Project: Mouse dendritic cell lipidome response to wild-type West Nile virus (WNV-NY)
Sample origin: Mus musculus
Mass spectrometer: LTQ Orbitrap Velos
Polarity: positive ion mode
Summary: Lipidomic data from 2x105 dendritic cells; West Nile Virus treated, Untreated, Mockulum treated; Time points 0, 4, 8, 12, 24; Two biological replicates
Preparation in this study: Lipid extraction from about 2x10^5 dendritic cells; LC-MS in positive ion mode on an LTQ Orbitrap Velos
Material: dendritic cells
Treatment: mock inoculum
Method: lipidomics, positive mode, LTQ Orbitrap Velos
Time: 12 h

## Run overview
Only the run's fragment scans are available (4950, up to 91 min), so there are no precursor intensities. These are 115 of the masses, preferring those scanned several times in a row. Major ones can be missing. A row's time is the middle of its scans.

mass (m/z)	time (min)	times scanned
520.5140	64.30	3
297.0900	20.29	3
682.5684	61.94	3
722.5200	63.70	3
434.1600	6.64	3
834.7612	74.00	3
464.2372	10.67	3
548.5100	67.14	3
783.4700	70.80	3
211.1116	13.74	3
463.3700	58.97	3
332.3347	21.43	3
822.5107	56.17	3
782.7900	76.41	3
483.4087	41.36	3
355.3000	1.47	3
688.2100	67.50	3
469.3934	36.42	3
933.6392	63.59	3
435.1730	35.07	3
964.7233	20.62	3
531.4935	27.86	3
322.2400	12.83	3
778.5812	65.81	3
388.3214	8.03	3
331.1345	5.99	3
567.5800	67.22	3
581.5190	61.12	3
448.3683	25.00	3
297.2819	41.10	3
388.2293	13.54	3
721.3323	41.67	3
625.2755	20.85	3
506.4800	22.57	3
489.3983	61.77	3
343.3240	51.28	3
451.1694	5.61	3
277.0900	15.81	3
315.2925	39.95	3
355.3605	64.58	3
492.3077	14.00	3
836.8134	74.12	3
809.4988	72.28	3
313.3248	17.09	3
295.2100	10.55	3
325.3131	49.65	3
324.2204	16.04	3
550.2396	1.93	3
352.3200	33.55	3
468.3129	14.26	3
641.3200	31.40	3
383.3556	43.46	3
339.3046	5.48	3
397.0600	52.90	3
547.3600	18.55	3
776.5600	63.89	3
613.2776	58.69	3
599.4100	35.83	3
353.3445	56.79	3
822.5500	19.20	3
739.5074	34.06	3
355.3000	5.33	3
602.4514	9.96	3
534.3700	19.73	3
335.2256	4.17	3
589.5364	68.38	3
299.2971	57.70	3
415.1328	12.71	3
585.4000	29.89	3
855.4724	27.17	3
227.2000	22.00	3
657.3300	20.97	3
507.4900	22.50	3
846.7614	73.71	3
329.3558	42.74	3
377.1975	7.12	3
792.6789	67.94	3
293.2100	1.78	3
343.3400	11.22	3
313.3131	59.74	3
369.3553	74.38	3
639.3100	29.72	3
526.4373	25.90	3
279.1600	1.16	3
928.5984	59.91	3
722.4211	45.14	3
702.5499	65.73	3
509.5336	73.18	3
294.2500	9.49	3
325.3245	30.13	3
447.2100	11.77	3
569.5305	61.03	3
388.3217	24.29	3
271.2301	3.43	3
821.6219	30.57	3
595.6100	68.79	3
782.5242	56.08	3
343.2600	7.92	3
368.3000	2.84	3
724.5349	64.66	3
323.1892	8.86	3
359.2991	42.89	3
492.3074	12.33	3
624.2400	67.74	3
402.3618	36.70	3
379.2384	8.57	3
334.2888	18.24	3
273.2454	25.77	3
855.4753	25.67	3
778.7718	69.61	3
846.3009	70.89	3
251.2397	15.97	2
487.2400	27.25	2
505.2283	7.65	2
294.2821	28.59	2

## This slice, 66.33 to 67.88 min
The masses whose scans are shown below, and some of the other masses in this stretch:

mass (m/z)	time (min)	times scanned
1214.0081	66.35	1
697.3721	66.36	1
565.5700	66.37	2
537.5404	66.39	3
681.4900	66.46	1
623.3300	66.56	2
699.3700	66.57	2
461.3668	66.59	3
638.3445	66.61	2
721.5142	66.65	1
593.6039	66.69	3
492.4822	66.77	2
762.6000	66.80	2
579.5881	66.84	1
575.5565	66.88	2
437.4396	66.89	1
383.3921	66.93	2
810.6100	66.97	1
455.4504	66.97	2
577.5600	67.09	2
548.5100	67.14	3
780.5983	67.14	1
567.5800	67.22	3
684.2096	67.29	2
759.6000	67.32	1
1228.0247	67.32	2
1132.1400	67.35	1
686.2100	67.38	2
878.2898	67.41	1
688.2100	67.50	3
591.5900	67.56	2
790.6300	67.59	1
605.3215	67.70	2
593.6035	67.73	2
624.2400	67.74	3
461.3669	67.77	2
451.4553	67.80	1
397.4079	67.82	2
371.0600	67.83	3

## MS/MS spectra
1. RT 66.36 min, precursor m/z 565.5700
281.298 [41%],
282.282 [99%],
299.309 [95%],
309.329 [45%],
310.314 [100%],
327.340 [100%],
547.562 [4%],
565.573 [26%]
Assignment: Assigned product ions: 327.340 C20H43N2O+, 310.314 C20H40NO+, 282.282 C18H36NO+. Likely N-[2-(hexadecanoylamino)ethyl]octadecanamide, CCCCCCCCCCCCCCCCCC(=O)NCCNC(=O)CCCCCCCCCCCCCCC or a close isomer (C36H72N2O2, [M+H]+).

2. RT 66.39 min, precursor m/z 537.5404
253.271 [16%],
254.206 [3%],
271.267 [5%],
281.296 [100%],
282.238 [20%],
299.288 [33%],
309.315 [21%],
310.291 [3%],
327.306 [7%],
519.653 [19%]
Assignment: Best ion formula, uncertain: C34H69N2O2+.

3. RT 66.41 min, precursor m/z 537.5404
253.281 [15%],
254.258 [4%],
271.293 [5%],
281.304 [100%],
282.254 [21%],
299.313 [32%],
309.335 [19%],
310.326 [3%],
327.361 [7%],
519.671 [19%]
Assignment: Best ion formula, uncertain: C34H69N2O2+. Some main peaks are unassigned, so the spectrum may be mixed.

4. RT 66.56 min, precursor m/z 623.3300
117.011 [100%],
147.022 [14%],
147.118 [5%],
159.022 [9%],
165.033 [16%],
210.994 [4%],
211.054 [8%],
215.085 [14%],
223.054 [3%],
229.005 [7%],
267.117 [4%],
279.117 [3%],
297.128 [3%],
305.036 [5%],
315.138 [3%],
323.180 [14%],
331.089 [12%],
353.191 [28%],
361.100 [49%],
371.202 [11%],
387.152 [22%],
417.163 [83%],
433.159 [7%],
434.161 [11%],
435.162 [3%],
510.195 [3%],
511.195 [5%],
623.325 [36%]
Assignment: Candidate ion formulas, none certain: C33H53O7P2+, score 0.14. Low-mass fragments fit 147.118 C11H15+.

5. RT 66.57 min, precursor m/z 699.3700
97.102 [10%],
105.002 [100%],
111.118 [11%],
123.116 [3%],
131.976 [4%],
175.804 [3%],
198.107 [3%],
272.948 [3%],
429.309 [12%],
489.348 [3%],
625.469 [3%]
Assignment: Low-mass fragments fit 111.118 C8H15+, 97.102 C7H13+.

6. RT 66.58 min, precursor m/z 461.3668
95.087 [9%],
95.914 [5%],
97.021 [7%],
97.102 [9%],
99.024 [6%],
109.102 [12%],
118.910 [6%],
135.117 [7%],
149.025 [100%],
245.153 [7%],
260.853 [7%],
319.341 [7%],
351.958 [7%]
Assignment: Fragment formulas: 149.025 C8H5O3+, 109.102 C8H13+, 97.102 C7H13+. Best ion formula, uncertain: C29H49O4+.
Chance of each structure for C29H48O4 [M+H]+:
- 2-henicosoxycarbonylbenzoic acid, CCCCCCCCCCCCCCCCCCCCCOC(=O)c1ccccc1C(=O)O: 10%
- 1-O-decyl 2-O-undecyl benzene-1,2-dicarboxylate, CCCCCCCCCCCOC(=O)c1ccccc1C(=O)OCCCCCCCCCC: 7%
- something else: 83%

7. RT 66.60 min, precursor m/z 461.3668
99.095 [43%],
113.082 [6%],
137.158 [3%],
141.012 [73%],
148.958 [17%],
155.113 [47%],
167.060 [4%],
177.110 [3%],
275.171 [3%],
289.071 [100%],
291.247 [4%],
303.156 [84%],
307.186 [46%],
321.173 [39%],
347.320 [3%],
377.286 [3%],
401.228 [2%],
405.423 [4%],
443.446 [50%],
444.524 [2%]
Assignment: Best ion formula, uncertain: C29H49O4+. This scan alone may not settle the call. Some main peaks are unassigned, so the spectrum may be mixed.

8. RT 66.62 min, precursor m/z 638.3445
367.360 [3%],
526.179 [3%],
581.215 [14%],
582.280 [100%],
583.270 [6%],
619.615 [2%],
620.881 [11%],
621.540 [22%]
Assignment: Candidate ion formulas, none certain: C29H52NO14+, score 0.13. Precursor loses C4H8 to 582.280.

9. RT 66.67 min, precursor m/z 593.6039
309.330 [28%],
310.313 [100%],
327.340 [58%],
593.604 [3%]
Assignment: Fragment formulas: 327.340 C20H43N2O+, 310.313 C20H40NO+, 309.330 C20H41N2+. Likely CCCCCCCCCCCCCCCCCC(=O)NCCNC(=O)CCCCCCCCCCCCCCCCC or a close isomer (C38H76N2O2, [M+H]+). Class: Fatty Acyls.

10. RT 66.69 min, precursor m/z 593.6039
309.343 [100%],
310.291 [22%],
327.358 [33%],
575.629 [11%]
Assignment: Best ion formula, uncertain: C38H77N2O2+. Some main peaks are unassigned, so the spectrum may be mixed.

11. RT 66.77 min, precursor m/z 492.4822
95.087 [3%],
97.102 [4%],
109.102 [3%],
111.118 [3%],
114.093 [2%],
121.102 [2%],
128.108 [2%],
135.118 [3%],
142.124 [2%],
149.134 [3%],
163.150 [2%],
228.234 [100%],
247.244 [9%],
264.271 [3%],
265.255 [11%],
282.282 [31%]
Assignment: Peaks explained: 282.282 C18H36NO+, 228.234 C14H30NO+. Ion C32H62NO2+, likely [M+H]+ of C32H61NO2; structure open.
Chance of each structure for C32H61NO2 [M+H]+:
- CCCCCCCCC=CCCCCCCCC(=O)NC(=O)CCCCCCCCCCCCC (in silico): 20%
- something else: 80%

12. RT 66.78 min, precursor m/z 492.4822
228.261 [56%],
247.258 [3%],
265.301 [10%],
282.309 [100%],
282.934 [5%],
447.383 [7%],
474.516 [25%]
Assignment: The ion is C32H62NO2+. This scan alone may not settle the call. Some main peaks are unassigned, so the spectrum may be mixed.

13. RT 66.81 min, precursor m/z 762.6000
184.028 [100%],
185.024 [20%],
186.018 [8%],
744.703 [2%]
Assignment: Best ion formula, uncertain: C42H83NO8P+. What was isolated is the M+2 isotope of that ion.

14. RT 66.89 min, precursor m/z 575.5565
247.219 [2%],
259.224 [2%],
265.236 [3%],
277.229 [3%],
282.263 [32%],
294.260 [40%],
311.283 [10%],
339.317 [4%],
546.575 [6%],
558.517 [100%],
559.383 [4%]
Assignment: The ion is C37H71N2O2+. This scan alone may not settle the call.

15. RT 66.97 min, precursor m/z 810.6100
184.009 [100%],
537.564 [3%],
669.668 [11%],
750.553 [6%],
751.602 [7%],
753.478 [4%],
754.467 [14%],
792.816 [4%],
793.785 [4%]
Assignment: Tentatively the lipid PC 38:4 (C46H85NO8P, [M]+).

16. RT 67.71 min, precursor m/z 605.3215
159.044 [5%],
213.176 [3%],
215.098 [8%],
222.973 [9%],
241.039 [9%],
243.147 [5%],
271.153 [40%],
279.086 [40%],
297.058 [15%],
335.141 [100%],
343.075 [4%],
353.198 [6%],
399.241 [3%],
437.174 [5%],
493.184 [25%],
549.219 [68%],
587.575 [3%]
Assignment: The ion is C33H51O6P2+. This scan alone may not settle the call.

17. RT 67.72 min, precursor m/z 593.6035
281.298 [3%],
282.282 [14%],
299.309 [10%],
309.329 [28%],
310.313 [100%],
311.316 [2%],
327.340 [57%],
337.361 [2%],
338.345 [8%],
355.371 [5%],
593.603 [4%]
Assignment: Assigned ions: 338.345 C22H44NO+, 327.340 C20H43N2O+, 310.313 C20H40NO+, 309.329 C20H41N2+, 299.309 C18H39N2O+, 282.282 C18H36NO+. Likely CCCCCCCCCCCCCCCCCC(=O)NCCNC(=O)CCCCCCCCCCCCCCCCC or a close isomer (C38H76N2O2, [M+H]+).

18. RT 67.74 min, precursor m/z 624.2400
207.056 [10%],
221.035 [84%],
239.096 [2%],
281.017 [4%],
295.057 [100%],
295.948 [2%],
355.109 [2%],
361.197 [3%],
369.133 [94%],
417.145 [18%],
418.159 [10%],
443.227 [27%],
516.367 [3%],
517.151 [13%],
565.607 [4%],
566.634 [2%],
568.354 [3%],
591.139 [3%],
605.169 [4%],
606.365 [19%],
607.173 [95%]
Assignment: Reads as siloxane background ion. This scan alone may not settle the call.

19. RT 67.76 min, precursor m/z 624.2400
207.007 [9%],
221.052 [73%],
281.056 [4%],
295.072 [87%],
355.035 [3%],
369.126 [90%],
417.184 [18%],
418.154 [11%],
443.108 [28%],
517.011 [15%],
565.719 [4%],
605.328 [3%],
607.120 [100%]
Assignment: Reads as siloxane background ion. This scan alone may not settle the call.

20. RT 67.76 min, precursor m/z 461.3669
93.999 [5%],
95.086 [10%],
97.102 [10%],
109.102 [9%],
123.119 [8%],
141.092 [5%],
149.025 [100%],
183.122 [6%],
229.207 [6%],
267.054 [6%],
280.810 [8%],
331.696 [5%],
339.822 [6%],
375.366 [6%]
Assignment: Fragment formulas: 149.025 C8H5O3+, 109.102 C8H13+, 97.102 C7H13+, 95.086 C7H11+. Ion C29H49O4+, likely [M+H]+ of C29H48O4; structure open.
Chance of each structure for C29H48O4 [M+H]+:
- 1-O-decyl 2-O-undecyl benzene-1,2-dicarboxylate, CCCCCCCCCCCOC(=O)c1ccccc1C(=O)OCCCCCCCCCC: 19%
- 2-henicosoxycarbonylbenzoic acid, CCCCCCCCCCCCCCCCCCCCCOC(=O)c1ccccc1C(=O)O: 7%
- 1-O-decyl 2-O-(9-methyldecyl) benzene-1,2-dicarboxylate, CCCCCCCCCCOC(=O)c1ccccc1C(=O)OCCCCCCCCC(C)C: 3%
- something else: 71%

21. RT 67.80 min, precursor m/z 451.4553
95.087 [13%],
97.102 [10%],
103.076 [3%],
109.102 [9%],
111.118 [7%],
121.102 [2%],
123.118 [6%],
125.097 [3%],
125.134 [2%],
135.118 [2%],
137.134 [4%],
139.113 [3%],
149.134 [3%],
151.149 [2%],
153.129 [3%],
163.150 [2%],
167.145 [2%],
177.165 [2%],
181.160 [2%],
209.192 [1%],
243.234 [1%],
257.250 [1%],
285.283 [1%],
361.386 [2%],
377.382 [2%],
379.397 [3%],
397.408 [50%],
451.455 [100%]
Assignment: Assigned product ions: 397.408 C26H53O2+, 97.102 C7H13+, 95.087 C7H11+. The ion is best explained as C30H59O2+.

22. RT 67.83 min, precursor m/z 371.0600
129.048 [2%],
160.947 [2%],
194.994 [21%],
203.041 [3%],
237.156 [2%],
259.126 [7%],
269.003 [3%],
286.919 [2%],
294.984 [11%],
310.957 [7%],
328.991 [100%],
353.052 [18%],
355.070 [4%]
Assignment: Reads as inorganic or metal-containing ion. This scan alone may not settle the call.

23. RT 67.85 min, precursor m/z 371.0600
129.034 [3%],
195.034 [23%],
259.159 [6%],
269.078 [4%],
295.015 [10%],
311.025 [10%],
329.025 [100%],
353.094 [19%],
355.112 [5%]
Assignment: Candidate ion formulas, none certain: C18H10F3N4S+, score 0.35.

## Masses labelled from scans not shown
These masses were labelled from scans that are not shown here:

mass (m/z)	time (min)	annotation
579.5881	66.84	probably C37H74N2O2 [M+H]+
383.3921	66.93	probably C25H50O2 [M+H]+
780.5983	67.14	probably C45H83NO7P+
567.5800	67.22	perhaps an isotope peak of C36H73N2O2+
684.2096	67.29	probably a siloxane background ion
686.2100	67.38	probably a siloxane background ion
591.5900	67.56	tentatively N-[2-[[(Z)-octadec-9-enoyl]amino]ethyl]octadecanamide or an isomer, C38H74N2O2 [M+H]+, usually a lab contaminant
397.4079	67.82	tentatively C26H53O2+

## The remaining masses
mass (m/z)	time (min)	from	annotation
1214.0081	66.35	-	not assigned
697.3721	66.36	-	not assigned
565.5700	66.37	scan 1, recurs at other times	likely N-[2-(hexadecanoylamino)ethyl]octadecanamide or an isomer, C36H72N2O2 [M+H]+, usually a lab contaminant (perhaps background, or a peak's tail)
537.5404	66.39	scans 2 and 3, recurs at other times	tentatively C34H69N2O2+ (perhaps background, or a peak's tail)
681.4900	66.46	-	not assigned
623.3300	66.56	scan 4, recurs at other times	not assigned (perhaps background, or a peak's tail)
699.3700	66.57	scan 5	not assigned
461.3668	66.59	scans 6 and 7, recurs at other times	tentatively C29H49O4+ (perhaps background, or a peak's tail)
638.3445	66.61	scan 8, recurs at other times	not assigned (perhaps background, or a peak's tail)
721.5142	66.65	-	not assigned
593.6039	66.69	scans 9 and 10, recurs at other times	likely CCCCCCCCCCCCCCCCCC(=O)NCCNC(=O)CCCCCCCCCCCCCCCCC or an isomer, C38H76N2O2 [M+H]+, usually a lab contaminant (perhaps background, or a peak's tail)
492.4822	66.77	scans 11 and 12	probably C32H61NO2 [M+H]+
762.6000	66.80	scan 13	perhaps an isotope peak of C42H83NO8P+
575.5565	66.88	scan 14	probably C37H71N2O2+
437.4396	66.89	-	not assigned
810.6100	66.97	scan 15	tentatively PC 38:4, C46H85NO8P [M]+
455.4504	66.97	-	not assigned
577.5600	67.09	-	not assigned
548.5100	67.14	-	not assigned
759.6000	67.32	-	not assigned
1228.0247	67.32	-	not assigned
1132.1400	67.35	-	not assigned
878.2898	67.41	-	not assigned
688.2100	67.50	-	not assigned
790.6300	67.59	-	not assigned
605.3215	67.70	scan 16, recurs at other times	probably C33H51O6P2+ (perhaps background, or a peak's tail)
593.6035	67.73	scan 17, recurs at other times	likely CCCCCCCCCCCCCCCCCC(=O)NCCNC(=O)CCCCCCCCCCCCCCCCC or an isomer, C38H76N2O2 [M+H]+, usually a lab contaminant (perhaps background, or a peak's tail)
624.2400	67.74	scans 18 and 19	probably a siloxane background ion
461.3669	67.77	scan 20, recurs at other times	probably C29H48O4 [M+H]+ (perhaps background, or a peak's tail)
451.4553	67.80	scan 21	C30H59O2+
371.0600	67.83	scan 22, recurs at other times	probably an inorganic or metal-containing ion (perhaps background, or a peak's tail)